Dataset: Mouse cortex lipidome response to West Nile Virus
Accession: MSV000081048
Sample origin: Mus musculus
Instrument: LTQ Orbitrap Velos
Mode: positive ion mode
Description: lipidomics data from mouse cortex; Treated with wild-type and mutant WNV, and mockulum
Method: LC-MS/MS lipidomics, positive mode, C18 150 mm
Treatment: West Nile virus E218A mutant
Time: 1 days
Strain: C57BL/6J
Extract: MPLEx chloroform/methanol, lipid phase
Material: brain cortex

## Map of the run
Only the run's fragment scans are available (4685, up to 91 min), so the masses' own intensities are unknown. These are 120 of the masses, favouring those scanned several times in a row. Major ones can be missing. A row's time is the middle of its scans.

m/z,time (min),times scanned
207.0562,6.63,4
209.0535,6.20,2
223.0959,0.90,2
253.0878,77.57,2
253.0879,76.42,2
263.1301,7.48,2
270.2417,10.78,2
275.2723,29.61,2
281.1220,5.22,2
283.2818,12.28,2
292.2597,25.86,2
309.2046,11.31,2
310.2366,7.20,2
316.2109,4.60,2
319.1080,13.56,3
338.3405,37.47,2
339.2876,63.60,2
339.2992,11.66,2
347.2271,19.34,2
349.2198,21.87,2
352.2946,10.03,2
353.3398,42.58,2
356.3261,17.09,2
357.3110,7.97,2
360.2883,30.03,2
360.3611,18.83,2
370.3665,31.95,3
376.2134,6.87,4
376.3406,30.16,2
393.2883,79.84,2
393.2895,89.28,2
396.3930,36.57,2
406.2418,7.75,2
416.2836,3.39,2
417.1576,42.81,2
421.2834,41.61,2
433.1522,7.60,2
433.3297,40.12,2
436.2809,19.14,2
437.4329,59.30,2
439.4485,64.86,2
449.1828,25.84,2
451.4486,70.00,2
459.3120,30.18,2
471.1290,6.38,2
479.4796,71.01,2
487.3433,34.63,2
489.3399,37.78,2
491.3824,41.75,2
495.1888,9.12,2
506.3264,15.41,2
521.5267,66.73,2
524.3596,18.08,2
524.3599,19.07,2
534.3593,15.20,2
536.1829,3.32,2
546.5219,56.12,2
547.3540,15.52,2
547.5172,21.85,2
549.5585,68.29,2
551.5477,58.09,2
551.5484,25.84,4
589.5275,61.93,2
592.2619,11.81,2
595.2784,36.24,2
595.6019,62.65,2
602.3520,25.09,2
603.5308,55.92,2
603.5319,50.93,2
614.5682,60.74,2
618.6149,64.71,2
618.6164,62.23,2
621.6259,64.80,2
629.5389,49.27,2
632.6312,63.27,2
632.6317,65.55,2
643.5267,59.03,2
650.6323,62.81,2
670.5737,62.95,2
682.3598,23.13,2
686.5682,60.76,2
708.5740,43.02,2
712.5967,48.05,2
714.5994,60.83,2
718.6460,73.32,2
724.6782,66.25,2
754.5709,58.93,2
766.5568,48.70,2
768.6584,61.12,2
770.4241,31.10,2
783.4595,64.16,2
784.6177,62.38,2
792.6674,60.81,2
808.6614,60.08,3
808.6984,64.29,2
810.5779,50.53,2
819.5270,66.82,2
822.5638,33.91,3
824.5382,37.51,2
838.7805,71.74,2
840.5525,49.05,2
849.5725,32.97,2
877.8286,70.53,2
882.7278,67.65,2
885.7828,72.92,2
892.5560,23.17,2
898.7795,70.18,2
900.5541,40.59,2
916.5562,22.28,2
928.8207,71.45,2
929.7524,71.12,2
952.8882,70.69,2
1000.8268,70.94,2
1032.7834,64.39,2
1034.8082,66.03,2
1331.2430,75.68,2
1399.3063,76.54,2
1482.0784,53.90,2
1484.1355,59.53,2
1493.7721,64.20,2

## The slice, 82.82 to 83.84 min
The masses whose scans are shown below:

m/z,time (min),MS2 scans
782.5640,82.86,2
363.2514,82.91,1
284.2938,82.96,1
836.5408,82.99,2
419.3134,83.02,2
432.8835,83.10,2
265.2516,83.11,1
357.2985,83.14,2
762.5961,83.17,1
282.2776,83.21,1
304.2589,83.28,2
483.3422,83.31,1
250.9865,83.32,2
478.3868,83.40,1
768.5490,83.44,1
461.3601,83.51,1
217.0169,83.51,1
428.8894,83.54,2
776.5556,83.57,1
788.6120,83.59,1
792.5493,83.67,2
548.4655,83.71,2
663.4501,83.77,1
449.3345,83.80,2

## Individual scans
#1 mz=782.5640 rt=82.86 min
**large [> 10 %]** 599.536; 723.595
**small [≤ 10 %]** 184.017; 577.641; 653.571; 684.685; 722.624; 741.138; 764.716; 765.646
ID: The ion is C42H82NNaO8P+. This scan alone may not settle the call.

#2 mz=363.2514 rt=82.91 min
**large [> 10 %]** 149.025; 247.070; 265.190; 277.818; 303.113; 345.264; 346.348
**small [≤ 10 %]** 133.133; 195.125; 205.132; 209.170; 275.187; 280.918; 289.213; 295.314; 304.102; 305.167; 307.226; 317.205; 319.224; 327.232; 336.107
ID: Best ion formula, uncertain: C22H35O4+. Some main peaks are unassigned, so the spectrum may be mixed.

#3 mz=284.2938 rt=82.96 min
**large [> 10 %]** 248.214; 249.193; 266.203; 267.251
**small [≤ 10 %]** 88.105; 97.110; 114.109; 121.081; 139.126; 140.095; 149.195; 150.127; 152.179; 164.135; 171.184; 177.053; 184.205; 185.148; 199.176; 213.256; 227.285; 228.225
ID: Best ion formula, uncertain: C18H38NO+.

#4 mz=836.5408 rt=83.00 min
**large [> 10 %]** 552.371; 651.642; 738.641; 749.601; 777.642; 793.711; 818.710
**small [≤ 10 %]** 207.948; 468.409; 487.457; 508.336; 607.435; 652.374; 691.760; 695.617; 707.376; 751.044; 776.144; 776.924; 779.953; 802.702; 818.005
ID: Best ion formula, uncertain: C46H79NO10P+. This scan alone may not settle the call.

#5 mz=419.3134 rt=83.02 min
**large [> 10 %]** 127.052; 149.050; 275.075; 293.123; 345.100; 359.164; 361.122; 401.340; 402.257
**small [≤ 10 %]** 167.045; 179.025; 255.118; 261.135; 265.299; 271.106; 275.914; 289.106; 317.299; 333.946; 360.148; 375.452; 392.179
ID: Best ion formula, uncertain: C26H43O4+. This scan alone may not settle the call. Some main peaks are unassigned, so the spectrum may be mixed.

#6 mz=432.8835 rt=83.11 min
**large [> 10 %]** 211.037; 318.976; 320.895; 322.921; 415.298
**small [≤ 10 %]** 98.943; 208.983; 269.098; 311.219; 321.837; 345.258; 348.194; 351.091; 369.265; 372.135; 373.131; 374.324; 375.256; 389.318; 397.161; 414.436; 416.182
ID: Reads as inorganic or metal-containing ion.

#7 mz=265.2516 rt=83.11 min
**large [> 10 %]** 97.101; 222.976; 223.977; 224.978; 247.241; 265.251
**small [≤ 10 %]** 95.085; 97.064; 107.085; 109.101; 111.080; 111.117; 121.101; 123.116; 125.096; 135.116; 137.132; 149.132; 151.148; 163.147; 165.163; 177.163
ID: The ion is C18H33O+. Class: Fatty Acyls.
Peak assignments:
m/z 265.251 C18H33O+ (precursor)
m/z 247.241 C18H31+ loss of H2O
m/z 177.163 C13H21+ loss of C5H12O
m/z 165.163 C12H21+
m/z 163.147 C12H19+
m/z 151.148 C11H19+
m/z 149.132 C11H17+
m/z 137.132 C10H17+
m/z 135.116 C10H15+
m/z 125.096 C8H13O+
m/z 123.116 C9H15+
m/z 121.101 C9H13+
m/z 111.117 C8H15+
m/z 111.080 C7H11O+
m/z 109.101 C8H13+
m/z 107.085 C8H11+
m/z 97.101 C7H13+
m/z 97.064 C6H9O+
m/z 95.085 C7H11+

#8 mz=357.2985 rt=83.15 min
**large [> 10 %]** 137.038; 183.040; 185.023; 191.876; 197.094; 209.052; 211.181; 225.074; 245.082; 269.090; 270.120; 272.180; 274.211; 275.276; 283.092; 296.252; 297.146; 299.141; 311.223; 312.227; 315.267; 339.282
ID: Best ion formula, uncertain: C21H41O4+. This scan alone may not settle the call.

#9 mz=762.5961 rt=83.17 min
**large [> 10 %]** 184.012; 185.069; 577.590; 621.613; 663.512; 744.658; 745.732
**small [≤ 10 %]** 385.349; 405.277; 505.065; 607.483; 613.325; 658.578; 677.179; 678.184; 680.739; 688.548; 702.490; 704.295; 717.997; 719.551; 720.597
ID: Best ion formula, uncertain: C42H85NO8P+.
Peak assignments:
m/z 663.512 C40H72O5P+
m/z 577.590 C39H77O2+

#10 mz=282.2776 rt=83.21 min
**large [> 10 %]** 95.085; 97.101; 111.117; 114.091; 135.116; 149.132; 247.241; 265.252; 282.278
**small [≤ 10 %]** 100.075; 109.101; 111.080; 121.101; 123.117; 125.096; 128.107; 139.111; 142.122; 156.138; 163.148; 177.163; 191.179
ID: Tentatively the lipid FA 18:1 amide (C18H35NO, [M+H]+).
Peak assignments:
m/z 282.278 C18H36NO+ (precursor)
m/z 265.252 C18H33O+ loss of NH3
m/z 247.241 C18H31+ loss of H2O + NH3
m/z 156.138 C9H18NO+
m/z 149.132 C11H17+
m/z 142.122 C8H16NO+
m/z 139.111 C9H15O+
m/z 135.116 C10H15+
m/z 128.107 C7H14NO+
m/z 125.096 C8H13O+
m/z 123.117 C9H15+
m/z 121.101 C9H13+
m/z 114.091 C6H12NO+
m/z 111.117 C8H15+
m/z 111.080 C7H11O+
m/z 109.101 C8H13+
m/z 100.075 C5H10NO+
m/z 97.101 C7H13+
m/z 95.085 C7H11+

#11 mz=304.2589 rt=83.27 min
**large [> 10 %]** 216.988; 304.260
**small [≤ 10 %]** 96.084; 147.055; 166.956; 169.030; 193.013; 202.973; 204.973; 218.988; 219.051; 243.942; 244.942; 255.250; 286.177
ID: The ion is C18H35NNaO+. This ion alone may not settle the call.

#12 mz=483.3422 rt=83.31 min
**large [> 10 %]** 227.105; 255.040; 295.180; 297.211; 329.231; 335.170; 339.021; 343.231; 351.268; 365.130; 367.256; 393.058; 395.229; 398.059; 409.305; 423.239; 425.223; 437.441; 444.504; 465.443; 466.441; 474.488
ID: Best ion formula, uncertain: C29H48NaO4+. This scan alone may not settle the call.

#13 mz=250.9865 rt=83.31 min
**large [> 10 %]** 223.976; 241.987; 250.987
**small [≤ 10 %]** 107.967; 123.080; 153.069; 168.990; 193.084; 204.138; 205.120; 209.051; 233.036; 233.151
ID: Reads as inorganic or metal-containing ion.

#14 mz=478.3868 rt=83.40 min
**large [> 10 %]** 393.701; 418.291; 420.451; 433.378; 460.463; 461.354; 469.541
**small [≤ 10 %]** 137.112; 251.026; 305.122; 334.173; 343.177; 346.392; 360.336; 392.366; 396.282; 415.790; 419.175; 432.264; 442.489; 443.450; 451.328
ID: Best ion formula, uncertain: C29H52NO4+.

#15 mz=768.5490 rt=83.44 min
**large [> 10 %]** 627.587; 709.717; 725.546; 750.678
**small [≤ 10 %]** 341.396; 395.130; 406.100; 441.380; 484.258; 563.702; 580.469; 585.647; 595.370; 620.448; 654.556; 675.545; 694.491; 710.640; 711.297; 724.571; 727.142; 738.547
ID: Best ion formula, uncertain: C43H79NO8P+.
Peak assignments:
m/z 725.546 C42H78O7P+ loss of HNCO
m/z 675.545 C42H76O4P+ loss of CH3NO4
m/z 654.556 C39H77NO4P+
m/z 580.469 C31H67NO6P+

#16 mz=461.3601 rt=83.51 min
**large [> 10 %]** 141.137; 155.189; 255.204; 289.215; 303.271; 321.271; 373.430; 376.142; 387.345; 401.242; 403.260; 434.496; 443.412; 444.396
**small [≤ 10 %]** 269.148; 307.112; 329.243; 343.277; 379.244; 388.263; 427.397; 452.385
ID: Best ion formula, uncertain: C29H49O4+. This scan alone may not settle the call.

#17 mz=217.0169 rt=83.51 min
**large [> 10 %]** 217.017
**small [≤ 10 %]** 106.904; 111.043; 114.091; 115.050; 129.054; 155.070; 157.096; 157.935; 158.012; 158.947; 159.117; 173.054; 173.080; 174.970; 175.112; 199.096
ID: Formula: undetermined. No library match.

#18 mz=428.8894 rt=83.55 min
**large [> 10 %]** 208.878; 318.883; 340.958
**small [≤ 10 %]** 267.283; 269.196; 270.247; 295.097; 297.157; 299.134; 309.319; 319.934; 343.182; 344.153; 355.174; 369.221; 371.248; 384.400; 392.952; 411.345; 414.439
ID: The ion is C9H16Cl6O4P+. This scan alone may not settle the call.

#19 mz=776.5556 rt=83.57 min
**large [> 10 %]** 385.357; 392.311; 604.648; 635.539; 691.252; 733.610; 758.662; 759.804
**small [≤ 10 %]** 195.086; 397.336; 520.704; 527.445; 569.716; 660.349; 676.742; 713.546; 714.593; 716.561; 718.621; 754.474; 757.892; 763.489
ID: Best ion formula, uncertain: C45H79NO7P+.

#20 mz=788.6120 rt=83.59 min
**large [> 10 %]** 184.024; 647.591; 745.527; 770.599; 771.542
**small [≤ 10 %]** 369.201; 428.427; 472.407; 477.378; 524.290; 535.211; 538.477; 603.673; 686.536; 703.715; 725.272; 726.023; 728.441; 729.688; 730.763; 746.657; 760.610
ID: Probably PE 39:1, C44H86NO8P, as [M+H]+.

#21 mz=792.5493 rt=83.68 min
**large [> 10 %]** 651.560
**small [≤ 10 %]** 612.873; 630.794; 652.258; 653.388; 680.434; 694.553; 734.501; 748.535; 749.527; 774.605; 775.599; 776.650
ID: The ion is C45H79NO8P+. This scan alone may not settle the call.

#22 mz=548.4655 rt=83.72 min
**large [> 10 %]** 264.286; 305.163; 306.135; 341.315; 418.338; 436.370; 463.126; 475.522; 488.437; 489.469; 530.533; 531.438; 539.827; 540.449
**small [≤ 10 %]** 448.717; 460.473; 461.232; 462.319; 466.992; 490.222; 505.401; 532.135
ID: Best ion formula, uncertain: C34H62NO4+. Some main peaks are unassigned, so the spectrum may be mixed.

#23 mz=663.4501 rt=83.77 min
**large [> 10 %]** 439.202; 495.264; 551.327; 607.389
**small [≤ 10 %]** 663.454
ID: [M+H]+ of C42H63O4P, probably Tris(2,4-di-tert-butylphenyl)phosphate, CC(C)(C)c1ccc(OP(=O)(Oc2ccc(C(C)(C)C)cc2C(C)(C)C)Oc2ccc(C(C)(C)C)cc2C(C)(C)C)c(C(C)(C)C)c1. Class: Organic phosphoric acids and derivatives.
Possible structures for C42H63O4P [M+H]+ (probability):
Tris(2,4-di-tert-butylphenyl)phosphate, CC(C)(C)c1ccc(OP(=O)(Oc2ccc(C(C)(C)C)cc2C(C)(C)C)Oc2ccc(C(C)(C)C)cc2C(C)(C)C)c(C(C)(C)C)c1 0.80
tris(3,5-ditert-butylphenyl) phosphate, CC(C)(C)c1cc(OP(=O)(Oc2cc(C(C)(C)C)cc(C(C)(C)C)c2)Oc2cc(C(C)(C)C)cc(C(C)(C)C)c2)cc(C(C)(C)C)c1 0.04
other 0.16
Peak assignments:
m/z 663.454 C42H64O4P+ (precursor)
m/z 607.389 C38H56O4P+ loss of C4H8
m/z 551.327 C34H48O4P+
m/z 495.264 C30H40O4P+
m/z 439.202 C26H32O4P+

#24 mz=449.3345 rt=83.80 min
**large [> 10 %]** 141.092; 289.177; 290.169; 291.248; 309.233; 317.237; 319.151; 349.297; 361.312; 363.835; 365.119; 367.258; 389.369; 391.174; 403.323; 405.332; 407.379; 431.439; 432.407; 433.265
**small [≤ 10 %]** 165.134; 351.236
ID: Best ion formula, uncertain: C26H45N2O4+. This scan alone may not settle the call.

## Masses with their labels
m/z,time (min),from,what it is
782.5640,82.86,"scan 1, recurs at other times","probably C42H82NNaO8P+ (perhaps background, or a peak's tail)"
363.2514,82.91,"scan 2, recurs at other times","tentatively C22H35O4+ (the spectrum may be mixed) (perhaps background, or a peak's tail)"
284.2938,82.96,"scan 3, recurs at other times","tentatively C18H38NO+ (perhaps background, or a peak's tail)"
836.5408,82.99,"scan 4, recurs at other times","tentatively C46H79NO10P+ (perhaps background, or a peak's tail)"
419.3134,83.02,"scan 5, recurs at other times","tentatively C26H43O4+ (the spectrum may be mixed) (perhaps background, or a peak's tail)"
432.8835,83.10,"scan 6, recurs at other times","probably an inorganic or metal-containing ion (perhaps background, or a peak's tail)"
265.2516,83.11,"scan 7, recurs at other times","C18H33O+ (perhaps background, or a peak's tail)"
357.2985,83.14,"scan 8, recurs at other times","tentatively C21H41O4+ (perhaps background, or a peak's tail)"
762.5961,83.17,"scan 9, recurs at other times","tentatively C42H85NO8P+ (perhaps background, or a peak's tail)"
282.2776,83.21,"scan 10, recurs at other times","tentatively FA 18:1 amide, C18H35NO [M+H]+, usually a lab contaminant (perhaps background, or a peak's tail)"
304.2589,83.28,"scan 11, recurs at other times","probably C18H35NNaO+ (perhaps background, or a peak's tail)"
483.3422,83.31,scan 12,tentatively C29H48NaO4+
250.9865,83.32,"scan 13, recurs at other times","probably an inorganic or metal-containing ion (perhaps background, or a peak's tail)"
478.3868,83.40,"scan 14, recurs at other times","tentatively C29H52NO4+ (perhaps background, or a peak's tail)"
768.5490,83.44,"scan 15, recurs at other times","tentatively C43H79NO8P+ (perhaps background, or a peak's tail)"
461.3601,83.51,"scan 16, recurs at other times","tentatively C29H49O4+ (perhaps background, or a peak's tail)"
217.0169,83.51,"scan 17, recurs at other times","unknown (perhaps background, or a peak's tail)"
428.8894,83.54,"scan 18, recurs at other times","probably C9H16Cl6O4P+ (perhaps background, or a peak's tail)"
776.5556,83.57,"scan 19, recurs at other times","tentatively C45H79NO7P+ (perhaps background, or a peak's tail)"
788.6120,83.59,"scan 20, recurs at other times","likely PE 39:1, C44H86NO8P [M+H]+ (perhaps background, or a peak's tail)"
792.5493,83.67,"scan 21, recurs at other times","probably C45H79NO8P+ (perhaps background, or a peak's tail)"
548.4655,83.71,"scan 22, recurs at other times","tentatively C34H62NO4+ (the spectrum may be mixed) (perhaps background, or a peak's tail)"
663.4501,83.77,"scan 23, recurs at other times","likely Tris(2,4-di-tert-butylphenyl)phosphate, C42H63O4P [M+H]+, usually a lab contaminant (perhaps background, or a peak's tail)"
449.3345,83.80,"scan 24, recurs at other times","tentatively C26H45N2O4+ (perhaps background, or a peak's tail)"